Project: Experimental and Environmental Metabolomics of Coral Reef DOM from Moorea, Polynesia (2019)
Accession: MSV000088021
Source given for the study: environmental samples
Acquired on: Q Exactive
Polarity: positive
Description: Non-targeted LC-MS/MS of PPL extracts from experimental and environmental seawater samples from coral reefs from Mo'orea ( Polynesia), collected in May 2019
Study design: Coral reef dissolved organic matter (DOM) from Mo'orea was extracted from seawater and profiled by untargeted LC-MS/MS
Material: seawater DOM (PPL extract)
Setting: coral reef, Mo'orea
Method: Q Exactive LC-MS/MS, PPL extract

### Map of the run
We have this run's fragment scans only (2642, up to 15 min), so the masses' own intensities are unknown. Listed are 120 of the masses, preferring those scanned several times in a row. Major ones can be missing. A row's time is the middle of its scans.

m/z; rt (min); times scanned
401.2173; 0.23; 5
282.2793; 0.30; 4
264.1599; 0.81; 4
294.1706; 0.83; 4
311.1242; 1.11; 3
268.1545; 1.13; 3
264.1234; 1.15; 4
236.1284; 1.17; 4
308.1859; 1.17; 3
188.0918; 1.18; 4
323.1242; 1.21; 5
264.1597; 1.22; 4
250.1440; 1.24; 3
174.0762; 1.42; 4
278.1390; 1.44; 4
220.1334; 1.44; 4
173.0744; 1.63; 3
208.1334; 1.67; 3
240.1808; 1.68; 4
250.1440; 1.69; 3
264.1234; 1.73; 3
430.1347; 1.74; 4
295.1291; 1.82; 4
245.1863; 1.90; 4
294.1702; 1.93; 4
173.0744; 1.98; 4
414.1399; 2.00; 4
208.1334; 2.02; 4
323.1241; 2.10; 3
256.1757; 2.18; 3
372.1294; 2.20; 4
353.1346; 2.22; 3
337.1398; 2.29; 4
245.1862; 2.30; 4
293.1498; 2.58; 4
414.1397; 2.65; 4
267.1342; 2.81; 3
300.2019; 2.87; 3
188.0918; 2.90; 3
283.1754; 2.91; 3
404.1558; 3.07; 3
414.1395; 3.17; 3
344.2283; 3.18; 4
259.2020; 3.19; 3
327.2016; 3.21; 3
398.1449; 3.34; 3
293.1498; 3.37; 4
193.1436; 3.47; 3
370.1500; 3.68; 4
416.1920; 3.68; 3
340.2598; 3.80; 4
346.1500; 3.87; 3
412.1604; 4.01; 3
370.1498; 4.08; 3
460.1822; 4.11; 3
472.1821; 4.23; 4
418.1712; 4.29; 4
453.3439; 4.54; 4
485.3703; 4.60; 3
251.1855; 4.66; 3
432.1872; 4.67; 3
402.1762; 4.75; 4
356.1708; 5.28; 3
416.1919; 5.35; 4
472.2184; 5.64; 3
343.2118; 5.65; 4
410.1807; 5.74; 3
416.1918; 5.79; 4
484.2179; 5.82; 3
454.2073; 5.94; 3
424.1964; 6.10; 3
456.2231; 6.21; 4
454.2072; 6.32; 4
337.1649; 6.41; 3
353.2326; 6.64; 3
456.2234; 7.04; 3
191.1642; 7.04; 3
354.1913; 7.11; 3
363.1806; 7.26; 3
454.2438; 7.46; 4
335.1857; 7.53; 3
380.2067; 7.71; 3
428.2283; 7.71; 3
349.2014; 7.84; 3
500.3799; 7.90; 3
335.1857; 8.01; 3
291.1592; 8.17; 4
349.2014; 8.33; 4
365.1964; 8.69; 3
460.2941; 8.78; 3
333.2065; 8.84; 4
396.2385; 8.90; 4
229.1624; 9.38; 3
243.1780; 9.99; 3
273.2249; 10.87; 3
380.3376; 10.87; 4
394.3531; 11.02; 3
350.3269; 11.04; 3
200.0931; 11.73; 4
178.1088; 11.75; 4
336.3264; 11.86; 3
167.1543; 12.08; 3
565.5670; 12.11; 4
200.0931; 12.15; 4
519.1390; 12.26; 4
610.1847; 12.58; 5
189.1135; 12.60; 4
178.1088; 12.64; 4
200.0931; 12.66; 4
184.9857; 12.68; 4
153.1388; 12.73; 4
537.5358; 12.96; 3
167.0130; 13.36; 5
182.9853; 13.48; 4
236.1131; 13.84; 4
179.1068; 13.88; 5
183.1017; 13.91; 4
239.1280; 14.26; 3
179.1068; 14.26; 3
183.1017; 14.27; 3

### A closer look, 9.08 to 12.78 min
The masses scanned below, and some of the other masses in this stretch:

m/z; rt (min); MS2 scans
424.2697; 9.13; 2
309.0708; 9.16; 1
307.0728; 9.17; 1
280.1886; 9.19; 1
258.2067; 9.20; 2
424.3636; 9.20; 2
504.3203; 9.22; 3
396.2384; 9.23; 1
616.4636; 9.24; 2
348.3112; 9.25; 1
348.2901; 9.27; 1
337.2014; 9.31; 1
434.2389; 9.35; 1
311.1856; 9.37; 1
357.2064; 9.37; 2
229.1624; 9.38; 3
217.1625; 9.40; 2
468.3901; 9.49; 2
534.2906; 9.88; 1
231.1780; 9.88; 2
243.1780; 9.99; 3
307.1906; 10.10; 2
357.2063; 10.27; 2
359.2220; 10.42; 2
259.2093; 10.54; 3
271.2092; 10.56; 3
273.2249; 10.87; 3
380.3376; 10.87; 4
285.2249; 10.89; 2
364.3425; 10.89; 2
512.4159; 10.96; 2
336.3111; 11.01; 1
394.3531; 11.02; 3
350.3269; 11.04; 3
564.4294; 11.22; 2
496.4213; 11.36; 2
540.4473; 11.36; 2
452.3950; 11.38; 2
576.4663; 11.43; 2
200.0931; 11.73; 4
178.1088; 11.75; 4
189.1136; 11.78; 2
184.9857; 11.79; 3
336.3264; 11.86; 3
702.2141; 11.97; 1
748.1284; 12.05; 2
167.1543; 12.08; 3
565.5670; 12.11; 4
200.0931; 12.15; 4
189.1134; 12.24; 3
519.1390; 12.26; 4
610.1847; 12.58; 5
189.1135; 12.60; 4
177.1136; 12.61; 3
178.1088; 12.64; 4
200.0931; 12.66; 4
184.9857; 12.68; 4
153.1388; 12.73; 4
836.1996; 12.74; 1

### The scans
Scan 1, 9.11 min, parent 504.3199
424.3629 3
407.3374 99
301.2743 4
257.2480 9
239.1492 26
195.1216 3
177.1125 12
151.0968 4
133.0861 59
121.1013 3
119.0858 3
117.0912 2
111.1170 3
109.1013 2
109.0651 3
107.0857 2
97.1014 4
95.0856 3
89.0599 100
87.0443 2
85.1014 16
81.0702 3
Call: [M+NH4]+ of C22H46O9S; probably C12-alkyl-5-ethoxy-sulfate, CCCCCCCCCCCCOCCOCCOCCOCCOCCOS(=O)(=O)O or a near isomer. Class: Organic sulfuric acids and derivatives.
Peak assignments:
407.3374 C22H47O6+ loss of H3NO3S
257.2480 C16H33O2+
239.1492 C10H23O6+
177.1125 C8H17O4+
151.0968 C6H15O4+
133.0861 C6H13O3+
97.1014 C7H13+
89.0599 C4H9O2+
85.1014 C6H13+

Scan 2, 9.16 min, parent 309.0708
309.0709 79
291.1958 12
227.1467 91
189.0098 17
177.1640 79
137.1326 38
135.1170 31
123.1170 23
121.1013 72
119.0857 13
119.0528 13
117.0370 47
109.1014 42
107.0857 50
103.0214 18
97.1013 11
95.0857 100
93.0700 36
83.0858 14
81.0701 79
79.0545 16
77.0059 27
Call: Small ions: 107.0857 C8H11+, 97.1013 C7H13+, 95.0857 C7H11+, 93.0700 C7H9+, 83.0858 C6H11+, 81.0701 C6H9+, 79.0545 C6H7+.

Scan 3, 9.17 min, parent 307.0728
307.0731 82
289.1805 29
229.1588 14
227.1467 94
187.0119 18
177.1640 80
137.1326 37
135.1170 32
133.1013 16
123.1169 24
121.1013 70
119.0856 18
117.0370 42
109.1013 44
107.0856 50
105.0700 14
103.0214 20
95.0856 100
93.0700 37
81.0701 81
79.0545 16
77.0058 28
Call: Small ions: 133.1013 C10H13+, 121.1013 C9H13+, 119.0856 C9H11+, 109.1013 C8H13+, 107.0856 C8H11+, 105.0700 C8H9+, 95.0856 C7H11+, 93.0700 C7H9+, 81.0701 C6H9+, 79.0545 C6H7+.

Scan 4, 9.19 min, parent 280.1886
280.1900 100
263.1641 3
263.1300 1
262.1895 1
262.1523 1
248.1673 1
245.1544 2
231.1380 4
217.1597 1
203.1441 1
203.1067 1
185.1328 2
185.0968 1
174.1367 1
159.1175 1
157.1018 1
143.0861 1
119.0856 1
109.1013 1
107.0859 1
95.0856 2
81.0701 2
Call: The ion is C14H27NNaO3+. This ion alone may not settle the call.

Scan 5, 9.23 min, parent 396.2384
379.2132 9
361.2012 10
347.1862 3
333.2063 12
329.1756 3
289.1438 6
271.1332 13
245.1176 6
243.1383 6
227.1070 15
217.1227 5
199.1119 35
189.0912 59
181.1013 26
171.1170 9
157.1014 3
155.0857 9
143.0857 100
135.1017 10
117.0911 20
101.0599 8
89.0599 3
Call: Ion C21H34NO6+, likely [M+NH4]+ of C21H30O6; structure open.
Peak assignments:
379.2132 C21H31O6+ loss of NH3
361.2012 C21H29O5+ loss of H2O + NH3
333.2063 C20H29O4+ loss of CH5NO2
217.1227 C14H17O2+
199.1119 C14H15O+
189.0912 C12H13O2+
181.1013 C14H13+
171.1170 C13H15+
155.0857 C12H11+
143.0857 C11H11+
135.1017 C6H15O3+
117.0911 C6H13O2+
101.0599 C5H9O2+

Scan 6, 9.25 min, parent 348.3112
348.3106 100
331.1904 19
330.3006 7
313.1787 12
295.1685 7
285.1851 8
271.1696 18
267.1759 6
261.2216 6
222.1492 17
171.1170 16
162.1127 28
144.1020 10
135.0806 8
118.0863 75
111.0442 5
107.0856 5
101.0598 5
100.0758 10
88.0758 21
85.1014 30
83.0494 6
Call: Ion C19H42NO4+, likely [M+H]+ of C19H41NO4; structure open.
Structure candidates for C19H41NO4 [M+H]+, most likely first:
1-[bis(2-hydroxyethyl)amino]-3-dodecoxypropan-2-ol, CCCCCCCCCCCCOCC(O)CN(CCO)CCO (0.26)
something else (0.74)
Peak assignments:
348.3106 C19H42NO4+ (precursor)
330.3006 C19H40NO3+ loss of H2O
162.1127 C7H16NO3+
144.1020 C7H14NO2+
135.0806 C9H11O+
118.0863 C5H12NO2+
111.0442 C6H7O2+
107.0856 C8H11+
101.0598 C5H9O2+
100.0758 C5H10NO+
88.0758 C4H10NO+
85.1014 C6H13+
83.0494 C5H7O+

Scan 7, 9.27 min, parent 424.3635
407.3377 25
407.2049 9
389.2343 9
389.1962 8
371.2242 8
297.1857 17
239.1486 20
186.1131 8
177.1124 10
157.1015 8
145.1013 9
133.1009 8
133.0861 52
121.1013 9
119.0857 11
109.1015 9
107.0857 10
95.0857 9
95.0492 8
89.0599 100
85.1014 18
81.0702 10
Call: Tentatively Laureth-5, CCCCCCCCCCCCOCCOCCOCCOCCOCCO or a related isomer (C22H46O6, [M+NH4]+). Class: Organooxygen compounds.
Peak assignments:
407.3377 C22H47O6+ loss of NH3
239.1486 C10H23O6+
186.1131 C9H16NO3+
157.1015 C12H13+
145.1013 C11H13+
133.1009 C10H13+
121.1013 C9H13+
119.0857 C9H11+
109.1015 C8H13+
107.0857 C8H11+
95.0857 C7H11+
95.0492 C6H7O+
85.1014 C6H13+
81.0702 C6H9+

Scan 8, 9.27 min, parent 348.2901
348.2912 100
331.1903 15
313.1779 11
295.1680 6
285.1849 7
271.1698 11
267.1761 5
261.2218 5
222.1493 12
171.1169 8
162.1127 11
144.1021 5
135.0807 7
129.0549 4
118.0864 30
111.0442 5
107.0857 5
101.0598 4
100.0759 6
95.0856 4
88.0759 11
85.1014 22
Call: Tentative composition C22H38NO2+.
Peak assignments:
348.2912 C22H38NO2+ (precursor)
261.2218 C18H29O+ loss of C4H9NO
222.1493 C13H20NO2+
171.1169 C13H15+
144.1021 C7H14NO2+
135.0807 C9H11O+
118.0864 C5H12NO2+
111.0442 C6H7O2+
107.0857 C8H11+
101.0598 C5H9O2+
100.0759 C5H10NO+
95.0856 C7H11+
88.0759 C4H10NO+
85.1014 C6H13+

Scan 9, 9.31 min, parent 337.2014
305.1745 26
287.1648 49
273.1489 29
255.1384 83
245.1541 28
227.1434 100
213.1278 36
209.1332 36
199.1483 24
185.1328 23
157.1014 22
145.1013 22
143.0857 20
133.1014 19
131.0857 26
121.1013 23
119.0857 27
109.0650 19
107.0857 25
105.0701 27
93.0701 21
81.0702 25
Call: Ion C19H29O5+, likely [M+H]+ of C19H28O5; structure open.
Peak assignments:
305.1745 C18H25O4+ loss of CH4O
287.1648 C18H23O3+
273.1489 C17H21O3+
255.1384 C17H19O2+
245.1541 C16H21O2+ loss of C3H8O3
227.1434 C16H19O+
209.1332 C16H17+
199.1483 C15H19+
185.1328 C14H17+
157.1014 C12H13+
145.1013 C11H13+
143.0857 C11H11+
133.1014 C10H13+
131.0857 C10H11+
121.1013 C9H13+
119.0857 C9H11+
109.0650 C7H9O+
107.0857 C8H11+
105.0701 C8H9+
93.0701 C7H9+
81.0702 C6H9+

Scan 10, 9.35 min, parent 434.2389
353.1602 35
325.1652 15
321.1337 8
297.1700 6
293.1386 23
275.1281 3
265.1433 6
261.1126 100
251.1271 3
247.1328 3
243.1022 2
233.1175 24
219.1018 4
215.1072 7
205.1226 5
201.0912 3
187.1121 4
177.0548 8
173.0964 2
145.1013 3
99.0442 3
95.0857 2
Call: Tentative composition C20H36NO9+. Much of the strong signal is not assigned to this ion.

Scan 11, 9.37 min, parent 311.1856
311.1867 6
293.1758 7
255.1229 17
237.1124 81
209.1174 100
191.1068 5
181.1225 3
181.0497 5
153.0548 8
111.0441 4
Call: Ion C17H27O5+, likely [M+H]+ of C17H26O5; structure open.
Peak assignments:
311.1867 C17H27O5+ (precursor)
293.1758 C17H25O4+ loss of H2O
255.1229 C13H19O5+ loss of C4H8
237.1124 C13H17O4+ loss of C4H10O
209.1174 C12H17O3+
191.1068 C12H15O2+
181.0497 C9H9O4+
153.0548 C8H9O3+
111.0441 C6H7O2+

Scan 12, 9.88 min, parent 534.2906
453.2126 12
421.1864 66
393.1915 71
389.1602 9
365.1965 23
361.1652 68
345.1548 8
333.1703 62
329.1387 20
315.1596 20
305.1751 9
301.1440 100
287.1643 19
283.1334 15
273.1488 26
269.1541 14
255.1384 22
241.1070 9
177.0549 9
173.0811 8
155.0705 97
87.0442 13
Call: Small ions: 173.0811 C8H13O4+, 155.0705 C8H11O3+, 87.0442 C4H7O2+.

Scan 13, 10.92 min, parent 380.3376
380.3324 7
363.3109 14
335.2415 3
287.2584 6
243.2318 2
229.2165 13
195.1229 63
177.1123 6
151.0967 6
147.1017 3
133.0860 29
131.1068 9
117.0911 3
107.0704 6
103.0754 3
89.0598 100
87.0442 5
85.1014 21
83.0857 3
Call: [M+NH4]+ of C20H42O5; probably 3,6,9,12-Tetraoxatetracosan-1-ol, CCCCCCCCCCCCOCCOCCOCCOCCO or a near isomer. Class: Organooxygen compounds.
Peak assignments:
363.3109 C20H43O5+ loss of NH3
287.2584 C17H35O3+
195.1229 C8H19O5+
151.0967 C6H15O4+
131.1068 C7H15O2+
107.0704 C4H11O3+
87.0442 C4H7O2+
85.1014 C6H13+

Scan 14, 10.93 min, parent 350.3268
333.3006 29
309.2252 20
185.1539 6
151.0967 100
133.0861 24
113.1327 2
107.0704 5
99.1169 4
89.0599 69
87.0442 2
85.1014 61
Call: Tentatively 2-[2-(2-tridecoxyethoxy)ethoxy]ethanol, CCCCCCCCCCCCCOCCOCCOCCO or a related isomer (C19H40O4, [M+NH4]+). Class: Organooxygen compounds.
Peak assignments:
333.3006 C19H41O4+ loss of NH3
185.1539 C11H21O2+
151.0967 C6H15O4+
107.0704 C4H11O3+
85.1014 C6H13+

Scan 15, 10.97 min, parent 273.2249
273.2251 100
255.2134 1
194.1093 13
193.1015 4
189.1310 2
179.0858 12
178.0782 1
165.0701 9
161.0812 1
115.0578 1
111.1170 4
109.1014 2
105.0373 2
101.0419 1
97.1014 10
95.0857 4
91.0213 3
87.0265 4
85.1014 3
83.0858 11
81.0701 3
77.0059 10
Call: Ion C16H33OS+, likely [M+H]+ of C16H32OS; structure open. A better scan would help confirm this.
Peak assignments:
273.2251 C16H33OS+ (precursor)
189.1310 C10H21OS+ loss of C6H12
115.0578 C6H11S+
111.1170 C8H15+
109.1014 C8H13+
105.0373 C4H9OS+
101.0419 C5H9S+
97.1014 C7H13+
95.0857 C7H11+
91.0213 C3H7OS+
87.0265 C4H7S+
85.1014 C6H13+
83.0858 C6H11+
81.0701 C6H9+
77.0059 C2H5OS+

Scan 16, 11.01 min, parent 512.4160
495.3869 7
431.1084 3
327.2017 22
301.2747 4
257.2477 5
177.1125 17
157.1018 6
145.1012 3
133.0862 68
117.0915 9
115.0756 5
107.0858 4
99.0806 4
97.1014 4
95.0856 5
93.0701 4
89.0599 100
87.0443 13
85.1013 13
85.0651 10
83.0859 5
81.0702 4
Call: Tentatively Dodecylheptaglycol, CCCCCCCCCCCCOCCOCCOCCOCCOCCOCCOCCO or a related isomer (C26H54O8, [M+NH4]+). Class: Organooxygen compounds.
Peak assignments:
327.2017 C14H31O8+
257.2477 C16H33O2+
177.1125 C8H17O4+
157.1018 C12H13+
133.0862 C6H13O3+
117.0915 C6H13O2+
115.0756 C6H11O2+
107.0858 C8H11+
95.0856 C7H11+
93.0701 C7H9+
89.0599 C4H9O2+
87.0443 C4H7O2+
85.1013 C6H13+
85.0651 C5H9O+
83.0859 C6H11+
81.0702 C6H9+

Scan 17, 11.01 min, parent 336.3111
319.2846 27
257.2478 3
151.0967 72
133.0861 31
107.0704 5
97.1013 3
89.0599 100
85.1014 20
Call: [M+NH4]+ of C18H38O4; probably Triethylene Glycol Monododecyl Ether, CCCCCCCCCCCCOCCOCCOCCO or a near isomer. Class: Organooxygen compounds.
Peak assignments:
319.2846 C18H39O4+ loss of NH3
151.0967 C6H15O4+
107.0704 C4H11O3+
85.1014 C6H13+

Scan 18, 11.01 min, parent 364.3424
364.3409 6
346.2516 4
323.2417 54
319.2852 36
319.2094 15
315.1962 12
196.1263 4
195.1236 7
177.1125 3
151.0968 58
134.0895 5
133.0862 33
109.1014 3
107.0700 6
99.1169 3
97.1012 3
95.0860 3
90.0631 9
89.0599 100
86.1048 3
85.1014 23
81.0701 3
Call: Tentatively 2-[2-(2-tetradecoxyethoxy)ethoxy]ethanol, CCCCCCCCCCCCCCOCCOCCOCCO or a related isomer (C20H42O4, [M+NH4]+). Class: Organooxygen compounds.
Structure candidates for C20H42O4 [M+NH4]+, most likely first:
2-[2-(2-tetradecoxyethoxy)ethoxy]ethanol, CCCCCCCCCCCCCCOCCOCCOCCO (0.22)
something else (0.78)
Peak assignments:
364.3409 C20H46NO4+ (precursor)
319.2852 C18H39O4+ loss of C2H7N
151.0968 C6H15O4+
107.0700 C4H11O3+
85.1014 C6H13+

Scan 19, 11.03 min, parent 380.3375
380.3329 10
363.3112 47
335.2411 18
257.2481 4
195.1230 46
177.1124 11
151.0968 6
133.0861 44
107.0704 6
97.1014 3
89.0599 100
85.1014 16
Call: [M+NH4]+ of C20H42O5; probably 3,6,9,12-Tetraoxatetracosan-1-ol, CCCCCCCCCCCCOCCOCCOCCOCCO or a near isomer. Class: Organooxygen compounds.
Peak assignments:
363.3112 C20H43O5+ loss of NH3
195.1230 C8H19O5+
151.0968 C6H15O4+
107.0704 C4H11O3+
85.1014 C6H13+

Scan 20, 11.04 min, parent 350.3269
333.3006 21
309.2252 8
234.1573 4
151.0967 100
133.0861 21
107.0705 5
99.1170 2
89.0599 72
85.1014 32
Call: Tentatively 2-[2-(2-tridecoxyethoxy)ethoxy]ethanol, CCCCCCCCCCCCCOCCOCCOCCO or a related isomer (C19H40O4, [M+NH4]+). Class: Organooxygen compounds.
Peak assignments:
333.3006 C19H41O4+ loss of NH3
151.0967 C6H15O4+
107.0705 C4H11O3+
85.1014 C6H13+

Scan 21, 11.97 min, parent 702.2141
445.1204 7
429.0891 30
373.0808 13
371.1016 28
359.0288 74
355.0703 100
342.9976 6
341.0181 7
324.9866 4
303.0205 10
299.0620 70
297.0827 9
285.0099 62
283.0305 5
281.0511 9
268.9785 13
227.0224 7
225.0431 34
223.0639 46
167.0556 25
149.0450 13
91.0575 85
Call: Likely siloxane background ion.

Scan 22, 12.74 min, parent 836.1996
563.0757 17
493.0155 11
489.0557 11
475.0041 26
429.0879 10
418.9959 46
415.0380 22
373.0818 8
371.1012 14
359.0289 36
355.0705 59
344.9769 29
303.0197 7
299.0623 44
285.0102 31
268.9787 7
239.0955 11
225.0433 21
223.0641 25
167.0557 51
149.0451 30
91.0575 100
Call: Likely siloxane background ion.

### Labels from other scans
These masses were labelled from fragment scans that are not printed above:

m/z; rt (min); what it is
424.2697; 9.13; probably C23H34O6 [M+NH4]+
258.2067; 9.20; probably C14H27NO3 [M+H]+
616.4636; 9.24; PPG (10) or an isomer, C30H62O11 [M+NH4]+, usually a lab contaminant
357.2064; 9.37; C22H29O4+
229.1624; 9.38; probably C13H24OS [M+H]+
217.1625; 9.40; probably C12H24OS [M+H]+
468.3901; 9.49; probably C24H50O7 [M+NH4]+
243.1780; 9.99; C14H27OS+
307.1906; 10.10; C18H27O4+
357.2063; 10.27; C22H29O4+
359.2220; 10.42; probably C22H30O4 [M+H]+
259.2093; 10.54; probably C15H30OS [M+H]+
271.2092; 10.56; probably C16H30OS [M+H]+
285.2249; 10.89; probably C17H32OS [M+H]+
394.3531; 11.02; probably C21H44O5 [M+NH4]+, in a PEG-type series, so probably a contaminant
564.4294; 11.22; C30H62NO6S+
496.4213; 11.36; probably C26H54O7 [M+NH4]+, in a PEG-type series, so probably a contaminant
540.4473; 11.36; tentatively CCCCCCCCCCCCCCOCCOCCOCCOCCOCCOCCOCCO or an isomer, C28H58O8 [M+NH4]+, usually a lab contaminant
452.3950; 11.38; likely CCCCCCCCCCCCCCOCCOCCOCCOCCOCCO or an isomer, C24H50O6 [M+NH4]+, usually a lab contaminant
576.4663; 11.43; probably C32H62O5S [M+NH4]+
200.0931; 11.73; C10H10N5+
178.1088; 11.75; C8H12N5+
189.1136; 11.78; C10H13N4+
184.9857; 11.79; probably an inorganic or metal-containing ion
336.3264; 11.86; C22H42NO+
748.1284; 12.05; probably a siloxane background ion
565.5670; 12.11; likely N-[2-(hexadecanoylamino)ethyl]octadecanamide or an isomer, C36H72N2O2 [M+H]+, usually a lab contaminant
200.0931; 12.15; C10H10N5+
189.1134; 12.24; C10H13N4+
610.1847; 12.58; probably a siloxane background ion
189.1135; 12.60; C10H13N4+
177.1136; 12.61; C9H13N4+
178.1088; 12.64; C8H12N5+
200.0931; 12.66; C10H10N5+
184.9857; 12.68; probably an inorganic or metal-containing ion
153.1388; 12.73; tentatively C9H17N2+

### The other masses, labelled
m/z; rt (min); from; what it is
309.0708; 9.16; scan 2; unassigned
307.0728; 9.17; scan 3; unassigned
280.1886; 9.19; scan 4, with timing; probably [M+Na]+ of the molecule that gives 258.2067 (C14H27NO3)
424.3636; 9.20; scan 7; tentatively Laureth-5 or an isomer, C22H46O6 [M+NH4]+, usually a lab contaminant
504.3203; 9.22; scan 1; likely C12-alkyl-5-ethoxy-sulfate or an isomer, C22H46O9S [M+NH4]+, usually a lab contaminant
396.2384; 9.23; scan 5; probably C21H30O6 [M+NH4]+
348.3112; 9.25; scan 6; probably C19H41NO4 [M+H]+
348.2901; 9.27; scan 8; tentatively C22H38NO2+
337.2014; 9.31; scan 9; probably C19H28O5 [M+H]+
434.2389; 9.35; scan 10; tentatively C20H36NO9+ (the spectrum may be mixed)
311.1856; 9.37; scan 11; probably C17H26O5 [M+H]+
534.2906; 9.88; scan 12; unassigned
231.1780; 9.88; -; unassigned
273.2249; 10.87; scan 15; probably C16H32OS [M+H]+
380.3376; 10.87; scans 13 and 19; likely 3,6,9,12-Tetraoxatetracosan-1-ol or an isomer, C20H42O5 [M+NH4]+, usually a lab contaminant
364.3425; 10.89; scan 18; tentatively 2-[2-(2-tetradecoxyethoxy)ethoxy]ethanol or an isomer, C20H42O4 [M+NH4]+, usually a lab contaminant
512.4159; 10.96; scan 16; tentatively Dodecylheptaglycol or an isomer, C26H54O8 [M+NH4]+, usually a lab contaminant
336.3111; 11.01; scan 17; likely Triethylene Glycol Monododecyl Ether or an isomer, C18H38O4 [M+NH4]+, usually a lab contaminant
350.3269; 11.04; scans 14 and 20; tentatively 2-[2-(2-tridecoxyethoxy)ethoxy]ethanol or an isomer, C19H40O4 [M+NH4]+, usually a lab contaminant
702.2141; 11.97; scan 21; probably a siloxane background ion
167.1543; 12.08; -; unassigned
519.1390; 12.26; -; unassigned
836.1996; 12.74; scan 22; probably a siloxane background ion

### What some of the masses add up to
- At 9.20 min, 2 masses probably come from one molecule, C14H27NO3: 258.2067 [M+H]+ and 280.1886 [M+Na]+.